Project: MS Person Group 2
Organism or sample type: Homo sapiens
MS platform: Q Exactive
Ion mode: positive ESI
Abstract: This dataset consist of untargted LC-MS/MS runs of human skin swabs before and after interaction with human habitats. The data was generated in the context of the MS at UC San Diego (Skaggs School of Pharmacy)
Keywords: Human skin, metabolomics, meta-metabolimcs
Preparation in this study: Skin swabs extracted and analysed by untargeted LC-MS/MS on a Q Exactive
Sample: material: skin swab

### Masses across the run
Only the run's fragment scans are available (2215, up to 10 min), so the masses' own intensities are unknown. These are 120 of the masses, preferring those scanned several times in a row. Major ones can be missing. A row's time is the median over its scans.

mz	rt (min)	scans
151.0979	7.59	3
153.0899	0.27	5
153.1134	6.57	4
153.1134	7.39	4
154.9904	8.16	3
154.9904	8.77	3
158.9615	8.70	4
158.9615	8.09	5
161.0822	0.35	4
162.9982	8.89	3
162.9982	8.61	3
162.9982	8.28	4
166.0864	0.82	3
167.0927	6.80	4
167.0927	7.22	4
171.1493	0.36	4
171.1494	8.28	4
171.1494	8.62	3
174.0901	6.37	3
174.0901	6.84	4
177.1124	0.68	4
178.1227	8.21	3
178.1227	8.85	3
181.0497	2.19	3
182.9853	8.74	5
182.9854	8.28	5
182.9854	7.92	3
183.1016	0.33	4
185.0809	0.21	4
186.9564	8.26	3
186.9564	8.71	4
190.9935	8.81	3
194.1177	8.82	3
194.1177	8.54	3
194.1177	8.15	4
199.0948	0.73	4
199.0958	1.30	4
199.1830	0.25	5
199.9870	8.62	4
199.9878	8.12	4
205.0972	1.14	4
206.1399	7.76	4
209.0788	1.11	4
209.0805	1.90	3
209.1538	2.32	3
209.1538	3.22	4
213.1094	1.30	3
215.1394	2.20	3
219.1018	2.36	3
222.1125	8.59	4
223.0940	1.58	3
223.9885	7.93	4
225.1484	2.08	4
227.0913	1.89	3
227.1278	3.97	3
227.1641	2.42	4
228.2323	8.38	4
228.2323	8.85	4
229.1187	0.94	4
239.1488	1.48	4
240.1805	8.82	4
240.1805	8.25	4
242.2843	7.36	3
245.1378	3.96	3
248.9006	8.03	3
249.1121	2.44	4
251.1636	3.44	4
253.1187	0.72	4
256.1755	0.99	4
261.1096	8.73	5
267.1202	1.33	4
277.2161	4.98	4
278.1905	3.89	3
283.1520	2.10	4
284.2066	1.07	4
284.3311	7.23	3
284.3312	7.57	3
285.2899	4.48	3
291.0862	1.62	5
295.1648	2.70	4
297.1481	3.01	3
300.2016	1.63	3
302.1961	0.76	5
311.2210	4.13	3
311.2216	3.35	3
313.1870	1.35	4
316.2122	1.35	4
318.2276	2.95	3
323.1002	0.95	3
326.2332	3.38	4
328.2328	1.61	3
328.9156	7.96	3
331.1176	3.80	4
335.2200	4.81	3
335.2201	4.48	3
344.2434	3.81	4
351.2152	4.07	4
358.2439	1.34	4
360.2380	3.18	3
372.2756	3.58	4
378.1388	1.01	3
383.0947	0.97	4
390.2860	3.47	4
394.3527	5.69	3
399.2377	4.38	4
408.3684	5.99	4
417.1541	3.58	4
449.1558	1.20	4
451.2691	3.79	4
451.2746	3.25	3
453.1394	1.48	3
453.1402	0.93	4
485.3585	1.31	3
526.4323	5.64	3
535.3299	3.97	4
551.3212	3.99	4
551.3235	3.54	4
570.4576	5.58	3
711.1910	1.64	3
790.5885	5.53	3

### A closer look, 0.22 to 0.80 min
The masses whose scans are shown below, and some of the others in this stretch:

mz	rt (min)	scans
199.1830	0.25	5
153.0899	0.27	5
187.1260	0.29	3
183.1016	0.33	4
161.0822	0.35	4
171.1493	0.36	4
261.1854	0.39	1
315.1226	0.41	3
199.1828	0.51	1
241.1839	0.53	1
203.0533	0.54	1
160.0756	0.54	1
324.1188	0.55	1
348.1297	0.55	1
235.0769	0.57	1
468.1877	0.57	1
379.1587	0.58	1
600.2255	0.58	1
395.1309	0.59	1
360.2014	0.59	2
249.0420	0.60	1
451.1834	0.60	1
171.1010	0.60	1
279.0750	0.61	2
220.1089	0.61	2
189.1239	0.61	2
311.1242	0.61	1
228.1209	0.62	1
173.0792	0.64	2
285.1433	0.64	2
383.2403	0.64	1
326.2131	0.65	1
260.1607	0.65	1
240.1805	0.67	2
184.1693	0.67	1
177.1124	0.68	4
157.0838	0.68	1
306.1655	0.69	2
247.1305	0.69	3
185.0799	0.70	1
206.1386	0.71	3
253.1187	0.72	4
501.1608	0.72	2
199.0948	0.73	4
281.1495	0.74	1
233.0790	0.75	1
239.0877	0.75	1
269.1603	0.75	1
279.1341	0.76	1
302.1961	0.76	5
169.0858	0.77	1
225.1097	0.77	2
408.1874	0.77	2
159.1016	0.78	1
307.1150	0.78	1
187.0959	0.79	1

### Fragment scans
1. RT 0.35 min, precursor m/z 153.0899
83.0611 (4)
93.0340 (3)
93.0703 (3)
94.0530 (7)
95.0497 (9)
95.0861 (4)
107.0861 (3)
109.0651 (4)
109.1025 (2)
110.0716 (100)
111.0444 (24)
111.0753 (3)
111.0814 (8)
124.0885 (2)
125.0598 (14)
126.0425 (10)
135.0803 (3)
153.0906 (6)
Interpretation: Likely formula C9H12O2 ([M+H]+, ion C9H13O2+).

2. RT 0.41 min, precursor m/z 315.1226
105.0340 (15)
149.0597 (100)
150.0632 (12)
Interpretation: Likely Diethylene glycol dibenzoate, O=C(OCCOCCOC(=O)c1ccccc1)c1ccccc1 or a close isomer (C18H18O5, [M+H]+).
Structure candidates for C18H18O5 [M+H]+, most likely first:
- Diethylene glycol dibenzoate, O=C(OCCOCCOC(=O)c1ccccc1)c1ccccc1 42%
- other 58%
Fragment ions:
- 105.0340: C7H5O+
- 149.0597: C9H9O2+

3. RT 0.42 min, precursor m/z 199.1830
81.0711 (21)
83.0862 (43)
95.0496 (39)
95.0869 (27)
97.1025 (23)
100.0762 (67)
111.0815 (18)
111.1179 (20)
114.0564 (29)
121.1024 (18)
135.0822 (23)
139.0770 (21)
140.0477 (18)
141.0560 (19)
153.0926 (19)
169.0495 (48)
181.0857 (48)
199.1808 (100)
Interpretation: By mass alone: 83.0862 C6H11+. No confident formula. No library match.

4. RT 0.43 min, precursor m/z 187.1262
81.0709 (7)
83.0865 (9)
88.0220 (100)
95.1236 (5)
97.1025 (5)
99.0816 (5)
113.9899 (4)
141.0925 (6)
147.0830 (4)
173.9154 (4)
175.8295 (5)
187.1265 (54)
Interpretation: [M+H]+ of C9H18N2S; best candidate, uncertain: 3-cyclohexyl-1,1-dimethylthiourea, CN(C)C(=S)NC1CCCCC1.
Structure candidates for C9H18N2S [M+H]+, most likely first:
- 3-cyclohexyl-1,1-dimethylthiourea, CN(C)C(=S)NC1CCCCC1 63%
- other 37%
Fragment ions:
- 81.0709: C6H9+
- 83.0865: C6H11+
- 88.0220: C3H6NS+ (C6H13N lost)
- 187.1265: precursor

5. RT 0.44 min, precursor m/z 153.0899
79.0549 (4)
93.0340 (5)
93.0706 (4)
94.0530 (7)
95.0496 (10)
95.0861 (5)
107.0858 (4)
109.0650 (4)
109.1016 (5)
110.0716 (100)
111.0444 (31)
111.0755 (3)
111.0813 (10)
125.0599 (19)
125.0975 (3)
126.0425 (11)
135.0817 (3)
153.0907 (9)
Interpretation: Likely formula C9H12O2 ([M+H]+, ion C9H13O2+).

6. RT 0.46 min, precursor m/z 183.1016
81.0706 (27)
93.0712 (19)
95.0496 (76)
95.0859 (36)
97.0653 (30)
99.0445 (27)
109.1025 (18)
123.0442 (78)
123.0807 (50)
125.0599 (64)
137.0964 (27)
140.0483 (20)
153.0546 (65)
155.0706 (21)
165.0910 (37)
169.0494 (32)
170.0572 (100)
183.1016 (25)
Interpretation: Likely formula C10H14O3 ([M+H]+, ion C10H15O3+).
Fragment ions:
- 81.0706: C6H9+
- 95.0496: C6H7O+ (C4H8O2 lost)
- 95.0859: C7H11+ (C3H4O3 lost)
- 97.0653: C6H9O+ (C4H6O2 lost)
- 99.0445: C5H7O2+ (C5H8O lost)
- 123.0442: C7H7O2+ (C3H8O lost)
- 125.0599: C7H9O2+ (C3H6O lost)
- 137.0964: C9H13O+ (CH2O2 lost)
- 153.0546: C8H9O3+ (C2H6 lost)
- 155.0706: C8H11O3+ (C2H4 lost)
- 165.0910: C10H13O2+ (H2O lost)
- 183.1016: precursor

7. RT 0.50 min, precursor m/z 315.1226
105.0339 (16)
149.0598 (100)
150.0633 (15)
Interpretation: Likely Diethylene glycol dibenzoate, O=C(OCCOCCOC(=O)c1ccccc1)c1ccccc1 or a close isomer (C18H18O5, [M+H]+).
Structure candidates for C18H18O5 [M+H]+, most likely first:
- Diethylene glycol dibenzoate, O=C(OCCOCCOC(=O)c1ccccc1)c1ccccc1 42%
- other 58%
Fragment ions:
- 105.0339: C7H5O+
- 149.0598: C9H9O2+

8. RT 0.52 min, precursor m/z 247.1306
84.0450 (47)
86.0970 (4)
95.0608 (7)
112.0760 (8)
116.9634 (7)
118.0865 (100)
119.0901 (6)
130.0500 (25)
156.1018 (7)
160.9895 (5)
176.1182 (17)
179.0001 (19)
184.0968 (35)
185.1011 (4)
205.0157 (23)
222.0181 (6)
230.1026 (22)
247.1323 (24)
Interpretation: By mass alone: 156.1018 C8H14NO2+, 130.0500 C5H8NO3+, 118.0865 C5H12NO2+, 112.0760 C6H10NO+, 95.0608 C5H7N2+, 84.0450 C4H6NO+. Possible markers: 84.0450 (glutamate or glutamine fragment). No confident formula. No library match.

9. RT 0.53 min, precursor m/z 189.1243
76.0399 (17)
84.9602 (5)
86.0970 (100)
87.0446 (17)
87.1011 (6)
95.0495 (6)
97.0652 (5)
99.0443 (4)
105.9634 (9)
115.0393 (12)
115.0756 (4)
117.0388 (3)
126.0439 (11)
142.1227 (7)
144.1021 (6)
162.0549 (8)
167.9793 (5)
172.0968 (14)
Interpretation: Likely formula C8H16N2O3 ([M+H]+, ion C8H17N2O3+). This scan alone may not settle the call.
Fragment ions:
- 76.0399: C2H6NO2+
- 86.0970: C5H12N+
- 87.0446: C4H7O2+
- 95.0495: C6H7O+
- 97.0652: C6H9O+ (C2H8N2O2 lost)
- 115.0393: C5H7O3+ (C3H10N2 lost)
- 144.1021: C7H14NO2+ (CH3NO lost)
- 172.0968: C8H14NO3+ (NH3 lost)

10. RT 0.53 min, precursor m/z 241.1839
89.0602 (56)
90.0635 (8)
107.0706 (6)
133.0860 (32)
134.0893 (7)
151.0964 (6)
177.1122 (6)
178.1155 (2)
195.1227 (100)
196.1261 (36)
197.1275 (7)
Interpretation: Tentative composition C10H26NO5+. The selected precursor is its M+1 isotope peak.

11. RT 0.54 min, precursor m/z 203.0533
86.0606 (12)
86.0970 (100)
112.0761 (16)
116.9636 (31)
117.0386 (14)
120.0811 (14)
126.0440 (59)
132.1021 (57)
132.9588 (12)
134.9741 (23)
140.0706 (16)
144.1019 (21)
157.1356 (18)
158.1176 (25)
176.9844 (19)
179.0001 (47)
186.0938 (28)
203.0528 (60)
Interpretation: No confident formula. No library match.

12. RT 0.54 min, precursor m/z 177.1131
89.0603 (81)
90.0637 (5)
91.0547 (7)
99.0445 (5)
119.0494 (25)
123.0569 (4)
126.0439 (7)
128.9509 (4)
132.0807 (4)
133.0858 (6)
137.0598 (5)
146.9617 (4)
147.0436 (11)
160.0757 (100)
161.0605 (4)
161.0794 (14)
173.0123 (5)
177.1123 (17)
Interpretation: Ion formula C8H17O4+; adduct and structure open. This scan alone may not settle the call. Some main peaks are unassigned, so the spectrum may be mixed.

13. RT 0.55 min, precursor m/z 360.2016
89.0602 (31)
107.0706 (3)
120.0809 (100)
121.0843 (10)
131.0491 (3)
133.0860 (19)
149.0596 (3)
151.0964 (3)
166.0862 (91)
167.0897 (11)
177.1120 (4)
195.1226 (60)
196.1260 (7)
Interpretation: Tentative formulas, best first: C17H30NO7+ 0.86. Under C17H30NO7+: peaks explained: 195.1226 C8H19O5+, 177.1120 C8H17O4+, 166.0862 C9H12NO2+, 133.0860 C6H13O3+, 89.0602 C4H9O2+. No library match.

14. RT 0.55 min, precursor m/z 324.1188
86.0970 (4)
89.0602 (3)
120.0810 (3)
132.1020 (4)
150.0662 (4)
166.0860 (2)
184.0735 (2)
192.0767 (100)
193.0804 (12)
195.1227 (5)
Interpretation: Mass differences fit C5H8O4 to 192.0767. Tentative formulas, best first: C14H18N3O6+ 0.73. The first would be C14H17N3O6 as [M+H]+. Under C14H18N3O6+: fragments: 192.0767 C9H10N3O2+, 150.0662 C7H8N3O+, 132.1020 C6H14NO2+, 86.0970 C5H12N+. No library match.

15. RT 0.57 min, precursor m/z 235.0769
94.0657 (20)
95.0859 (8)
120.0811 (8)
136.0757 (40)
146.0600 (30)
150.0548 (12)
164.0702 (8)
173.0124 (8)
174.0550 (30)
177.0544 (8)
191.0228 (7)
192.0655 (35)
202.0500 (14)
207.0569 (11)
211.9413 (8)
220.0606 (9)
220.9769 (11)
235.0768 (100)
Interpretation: By mass alone: 95.0859 C7H11+, 94.0657 C6H8N+. No confident formula. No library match.

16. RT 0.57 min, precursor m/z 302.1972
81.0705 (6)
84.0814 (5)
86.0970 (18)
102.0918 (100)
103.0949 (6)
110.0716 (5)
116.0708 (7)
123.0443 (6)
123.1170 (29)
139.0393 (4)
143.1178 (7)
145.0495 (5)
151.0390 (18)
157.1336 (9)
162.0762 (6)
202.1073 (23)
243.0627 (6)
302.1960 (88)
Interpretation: Tentative composition C15H28NO5+.
Structure candidates for C15H27NO5 [M+H]+, most likely first:
- CC1(C)CC(O)CC(C)(C)N1CCOC(=O)CCC(=O)O 41%
- CC1(C)CC(OC(=O)CCC(=O)O)CC(C)(C)N1CCO 8%
- other 51%
Fragment ions:
- 81.0705: C6H9+
- 84.0814: C5H10N+
- 86.0970: C5H12N+
- 102.0918: C5H12NO+
- 116.0708: C5H10NO2+
- 123.0443: C7H7O2+
- 123.1170: C9H15+
- 139.0393: C7H7O3+
- 145.0495: C6H9O4+
- 151.0390: C8H7O3+
- 162.0762: C6H12NO4+
- 202.1073: C9H16NO4+
- 302.1960: precursor

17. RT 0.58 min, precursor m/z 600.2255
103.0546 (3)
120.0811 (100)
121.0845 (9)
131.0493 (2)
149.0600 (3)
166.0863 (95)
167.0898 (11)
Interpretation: By mass alone: 120.0811 C8H10N+. Possible markers: 120.0811 (phenylalanine immonium). Tentative formulas, best first: C22H38N3O16+ 0.22. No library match.

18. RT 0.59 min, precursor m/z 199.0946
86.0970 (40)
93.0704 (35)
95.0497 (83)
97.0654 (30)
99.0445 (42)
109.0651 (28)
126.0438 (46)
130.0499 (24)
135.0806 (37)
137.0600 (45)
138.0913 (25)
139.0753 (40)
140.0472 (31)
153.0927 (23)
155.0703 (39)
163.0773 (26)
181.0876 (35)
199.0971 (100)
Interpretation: By mass alone: 155.0703 C8H11O3+, 130.0499 C5H8NO3+. No confident formula. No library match.

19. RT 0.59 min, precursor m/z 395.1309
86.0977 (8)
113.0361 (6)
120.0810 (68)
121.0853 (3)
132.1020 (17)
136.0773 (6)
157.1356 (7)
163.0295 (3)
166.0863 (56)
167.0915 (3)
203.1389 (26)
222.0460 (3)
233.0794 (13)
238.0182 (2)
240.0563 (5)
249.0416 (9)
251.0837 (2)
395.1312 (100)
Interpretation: By mass alone: 132.1020 C6H14NO2+, 120.0810 C8H10N+. Possible markers: 120.0810 (phenylalanine immonium). No confident formula. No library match.

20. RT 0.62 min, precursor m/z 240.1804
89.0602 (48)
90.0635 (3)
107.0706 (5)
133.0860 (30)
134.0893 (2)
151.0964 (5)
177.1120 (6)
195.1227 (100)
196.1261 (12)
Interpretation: Likely 3,6,9,12-Tetraoxatetradecan-1-ol, CCOCCOCCOCCOCCO (C10H22O5, [M+NH4]+). Likely class: Organooxygen compounds.
Structure candidates for C10H22O5 [M+NH4]+, most likely first:
- 3,6,9,12-Tetraoxatetradecan-1-ol, CCOCCOCCOCCOCCO 73%
- other 27%
Fragment ions:
- 89.0602: C4H9O2+
- 107.0706: C4H11O3+ (*OCCOCCO)
- 151.0964: C6H15O4+ (*OCCOCCOCCO)
- 177.1120: C8H17O4+
- 195.1227: C8H19O5+ (C2H7N lost)

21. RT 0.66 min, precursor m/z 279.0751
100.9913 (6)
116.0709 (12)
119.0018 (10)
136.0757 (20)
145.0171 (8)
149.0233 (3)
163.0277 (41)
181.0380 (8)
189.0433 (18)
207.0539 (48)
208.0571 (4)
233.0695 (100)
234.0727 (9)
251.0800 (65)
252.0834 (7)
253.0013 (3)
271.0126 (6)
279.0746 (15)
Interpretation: Likely metal adduct ion.

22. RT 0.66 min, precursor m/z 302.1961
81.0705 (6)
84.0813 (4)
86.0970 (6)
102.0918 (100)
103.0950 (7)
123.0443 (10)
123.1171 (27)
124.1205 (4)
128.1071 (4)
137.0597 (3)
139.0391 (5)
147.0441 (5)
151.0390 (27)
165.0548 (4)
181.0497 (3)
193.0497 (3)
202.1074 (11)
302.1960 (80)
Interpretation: Tentative composition C15H28NO5+.
Structure candidates for C15H27NO5 [M+H]+, most likely first:
- CC1(C)CC(O)CC(C)(C)N1CCOC(=O)CCC(=O)O 41%
- CC1(C)CC(OC(=O)CCC(=O)O)CC(C)(C)N1CCO 8%
- other 51%
Fragment ions:
- 81.0705: C6H9+
- 84.0813: C5H10N+
- 86.0970: C5H12N+
- 102.0918: C5H12NO+
- 123.0443: C7H7O2+
- 123.1171: C9H15+
- 128.1071: C7H14NO+
- 139.0391: C7H7O3+
- 147.0441: C9H7O2+
- 151.0390: C8H7O3+
- 202.1074: C9H16NO4+
- 302.1960: precursor

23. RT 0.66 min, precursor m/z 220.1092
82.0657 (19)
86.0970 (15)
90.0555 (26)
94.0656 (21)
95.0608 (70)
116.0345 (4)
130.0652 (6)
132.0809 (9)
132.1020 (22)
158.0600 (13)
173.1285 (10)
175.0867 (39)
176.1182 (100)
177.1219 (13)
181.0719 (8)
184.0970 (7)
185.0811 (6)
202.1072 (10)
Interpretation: Likely formula C11H13N3O2 ([M+H]+, ion C11H14N3O2+).
Fragment ions:
- 82.0657: C5H8N+
- 90.0555: C3H8NO2+
- 94.0656: C6H8N+
- 95.0608: C5H7N2+
- 130.0652: C9H8N+ (C2H6N2O2 lost)
- 132.0809: C9H10N+ (C2H4N2O2 lost)
- 158.0600: C10H8NO+ (CH6N2O lost)
- 175.0867: C10H11N2O+ (CH3NO lost)
- 176.1182: C10H14N3+ (CO2 lost)

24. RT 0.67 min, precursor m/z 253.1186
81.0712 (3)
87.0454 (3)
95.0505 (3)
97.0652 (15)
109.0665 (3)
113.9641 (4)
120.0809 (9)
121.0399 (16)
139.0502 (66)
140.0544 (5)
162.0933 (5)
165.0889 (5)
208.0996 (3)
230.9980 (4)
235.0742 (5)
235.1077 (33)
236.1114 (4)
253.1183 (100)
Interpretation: Tentative composition C12H17N2O4+.
Fragment ions:
- 97.0652: C6H9O+
- 120.0809: C8H10N+
- 121.0399: C6H5N2O+
- 139.0502: C6H7N2O2+
- 235.1077: C12H15N2O3+ (H2O lost)
- 253.1183: precursor

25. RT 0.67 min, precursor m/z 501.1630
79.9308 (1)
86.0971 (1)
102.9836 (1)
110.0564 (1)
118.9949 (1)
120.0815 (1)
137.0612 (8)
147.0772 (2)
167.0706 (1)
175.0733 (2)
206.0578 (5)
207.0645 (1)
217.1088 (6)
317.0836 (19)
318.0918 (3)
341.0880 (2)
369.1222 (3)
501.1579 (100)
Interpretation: Mass differences fit C5H8O4 to 369.1222. By mass alone: 147.0772 C5H11N2O3+, 120.0815 C8H10N+, 86.0971 C5H12N+. No confident formula. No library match.

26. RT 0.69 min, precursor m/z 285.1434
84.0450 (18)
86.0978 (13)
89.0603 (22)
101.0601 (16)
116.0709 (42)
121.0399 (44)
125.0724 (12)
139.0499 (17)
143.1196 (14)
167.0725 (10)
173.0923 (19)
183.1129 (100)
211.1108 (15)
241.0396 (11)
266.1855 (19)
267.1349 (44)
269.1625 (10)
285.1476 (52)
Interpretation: By mass alone: 173.0923 C7H13N2O3+, 139.0499 C6H7N2O2+, 116.0709 C5H10NO2+, 101.0601 C5H9O2+, 89.0603 C4H9O2+, 84.0450 C4H6NO+. Possible markers: 89.0603 (polyethylene glycol unit), 84.0450 (glutamate or glutamine fragment). No confident formula. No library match.

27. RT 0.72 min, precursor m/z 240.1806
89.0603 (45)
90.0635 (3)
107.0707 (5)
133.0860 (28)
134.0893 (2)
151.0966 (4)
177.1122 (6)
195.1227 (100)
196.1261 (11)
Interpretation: Likely 3,6,9,12-Tetraoxatetradecan-1-ol, CCOCCOCCOCCOCCO (C10H22O5, [M+NH4]+). Likely class: Organooxygen compounds.
Structure candidates for C10H22O5 [M+NH4]+, most likely first:
- 3,6,9,12-Tetraoxatetradecan-1-ol, CCOCCOCCOCCOCCO 73%
- other 27%
Fragment ions:
- 89.0603: C4H9O2+
- 107.0707: C4H11O3+ (*OCCOCCO)
- 151.0966: C6H15O4+ (*OCCOCCOCCO)
- 177.1122: C8H17O4+
- 195.1227: C8H19O5+ (C2H7N lost)

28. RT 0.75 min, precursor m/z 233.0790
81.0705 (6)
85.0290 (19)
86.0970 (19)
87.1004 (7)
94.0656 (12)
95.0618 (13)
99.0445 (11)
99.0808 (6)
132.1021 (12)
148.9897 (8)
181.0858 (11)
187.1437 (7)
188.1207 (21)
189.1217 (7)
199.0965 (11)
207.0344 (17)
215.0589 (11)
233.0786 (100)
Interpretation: By mass alone: 99.0808 C6H11O+, 99.0445 C5H7O2+, 94.0656 C6H8N+, 86.0970 C5H12N+, 85.0290 C4H5O2+, 81.0705 C6H9+. Possible markers: 86.0970 (leucine or isoleucine immonium). No confident formula. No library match.

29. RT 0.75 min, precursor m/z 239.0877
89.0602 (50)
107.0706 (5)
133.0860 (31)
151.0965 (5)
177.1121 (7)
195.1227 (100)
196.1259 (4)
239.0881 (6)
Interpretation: By mass alone: 133.0860 C6H13O3+, 107.0706 C4H11O3+, 89.0602 C4H9O2+. Possible markers: 133.0860 (polyethylene glycol unit), 89.0602 (polyethylene glycol unit). No confident formula. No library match.

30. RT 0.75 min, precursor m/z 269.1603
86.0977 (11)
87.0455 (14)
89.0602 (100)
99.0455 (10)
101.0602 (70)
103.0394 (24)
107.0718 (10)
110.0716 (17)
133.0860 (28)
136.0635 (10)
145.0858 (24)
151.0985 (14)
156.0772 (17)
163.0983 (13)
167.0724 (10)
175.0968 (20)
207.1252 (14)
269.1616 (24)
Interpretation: By mass alone: 163.0983 C8H11N4+, 156.0772 C6H10N3O2+, 133.0860 C6H13O3+, 110.0716 C5H8N3+, 89.0602 C4H9O2+. Possible markers: 133.0860 (polyethylene glycol unit), 110.0716 (histidine immonium), 89.0602 (polyethylene glycol unit). Tentative formulas, best first: C12H21N4O3+ 0.20. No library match.

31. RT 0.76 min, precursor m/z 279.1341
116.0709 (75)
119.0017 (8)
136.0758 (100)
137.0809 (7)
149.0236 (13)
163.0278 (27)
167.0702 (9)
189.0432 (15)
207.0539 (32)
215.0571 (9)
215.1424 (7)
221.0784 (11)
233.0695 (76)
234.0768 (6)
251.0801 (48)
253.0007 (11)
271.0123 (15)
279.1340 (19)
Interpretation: Likely tyrosyl-proline, NC(Cc1ccc(O)cc1)C(=O)N1CCCC1C(=O)O or a close isomer (C14H18N2O4, [M+H]+).

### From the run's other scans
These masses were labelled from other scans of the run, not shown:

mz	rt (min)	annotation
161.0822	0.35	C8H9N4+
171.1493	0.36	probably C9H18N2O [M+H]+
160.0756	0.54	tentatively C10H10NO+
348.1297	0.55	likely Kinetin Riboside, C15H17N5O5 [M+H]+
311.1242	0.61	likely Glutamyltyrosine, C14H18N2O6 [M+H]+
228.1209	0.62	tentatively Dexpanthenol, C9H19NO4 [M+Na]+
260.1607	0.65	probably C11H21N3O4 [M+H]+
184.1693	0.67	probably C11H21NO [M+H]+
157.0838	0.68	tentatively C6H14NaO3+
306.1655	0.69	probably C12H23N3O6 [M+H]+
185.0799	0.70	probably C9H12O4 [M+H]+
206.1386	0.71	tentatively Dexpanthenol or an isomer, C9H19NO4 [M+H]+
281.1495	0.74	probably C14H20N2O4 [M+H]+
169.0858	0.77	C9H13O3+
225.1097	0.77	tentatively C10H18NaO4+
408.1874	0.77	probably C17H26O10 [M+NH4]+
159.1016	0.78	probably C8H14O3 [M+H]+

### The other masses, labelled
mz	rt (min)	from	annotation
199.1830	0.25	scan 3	unknown
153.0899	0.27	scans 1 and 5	probably C9H12O2 [M+H]+
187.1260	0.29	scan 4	tentatively 3-cyclohexyl-1,1-dimethylthiourea, C9H18N2S [M+H]+
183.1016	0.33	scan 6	probably C10H14O3 [M+H]+
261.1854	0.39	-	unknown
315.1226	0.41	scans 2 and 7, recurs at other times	likely Diethylene glycol dibenzoate or an isomer, C18H18O5 [M+H]+, usually a lab contaminant (perhaps background, or a peak's tail)
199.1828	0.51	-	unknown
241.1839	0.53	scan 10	perhaps an isotope peak of C10H26NO5+
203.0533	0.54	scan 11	unknown
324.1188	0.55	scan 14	unknown
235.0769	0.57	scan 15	unknown
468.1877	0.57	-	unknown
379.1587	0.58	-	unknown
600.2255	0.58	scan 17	unknown
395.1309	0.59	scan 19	unknown
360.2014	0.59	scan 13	unknown
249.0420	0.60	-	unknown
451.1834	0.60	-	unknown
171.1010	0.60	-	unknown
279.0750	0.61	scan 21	probably a metal adduct ion
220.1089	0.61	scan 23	probably C11H13N3O2 [M+H]+
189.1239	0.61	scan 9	probably C8H16N2O3 [M+H]+
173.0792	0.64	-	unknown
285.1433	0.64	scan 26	unknown
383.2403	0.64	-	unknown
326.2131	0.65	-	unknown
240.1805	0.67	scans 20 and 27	likely 3,6,9,12-Tetraoxatetradecan-1-ol, C10H22O5 [M+NH4]+, usually a lab contaminant
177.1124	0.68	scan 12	probably C8H17O4+ (the spectrum may be mixed)
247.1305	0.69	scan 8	unknown
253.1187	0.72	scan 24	tentatively C12H17N2O4+
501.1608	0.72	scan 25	unknown
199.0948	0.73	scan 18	unknown
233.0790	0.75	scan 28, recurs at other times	unknown (perhaps background, or a peak's tail)
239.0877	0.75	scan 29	unknown
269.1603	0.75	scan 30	unknown
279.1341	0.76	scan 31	likely tyrosyl-proline or an isomer, C14H18N2O4 [M+H]+
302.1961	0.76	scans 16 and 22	tentatively C15H28NO5+
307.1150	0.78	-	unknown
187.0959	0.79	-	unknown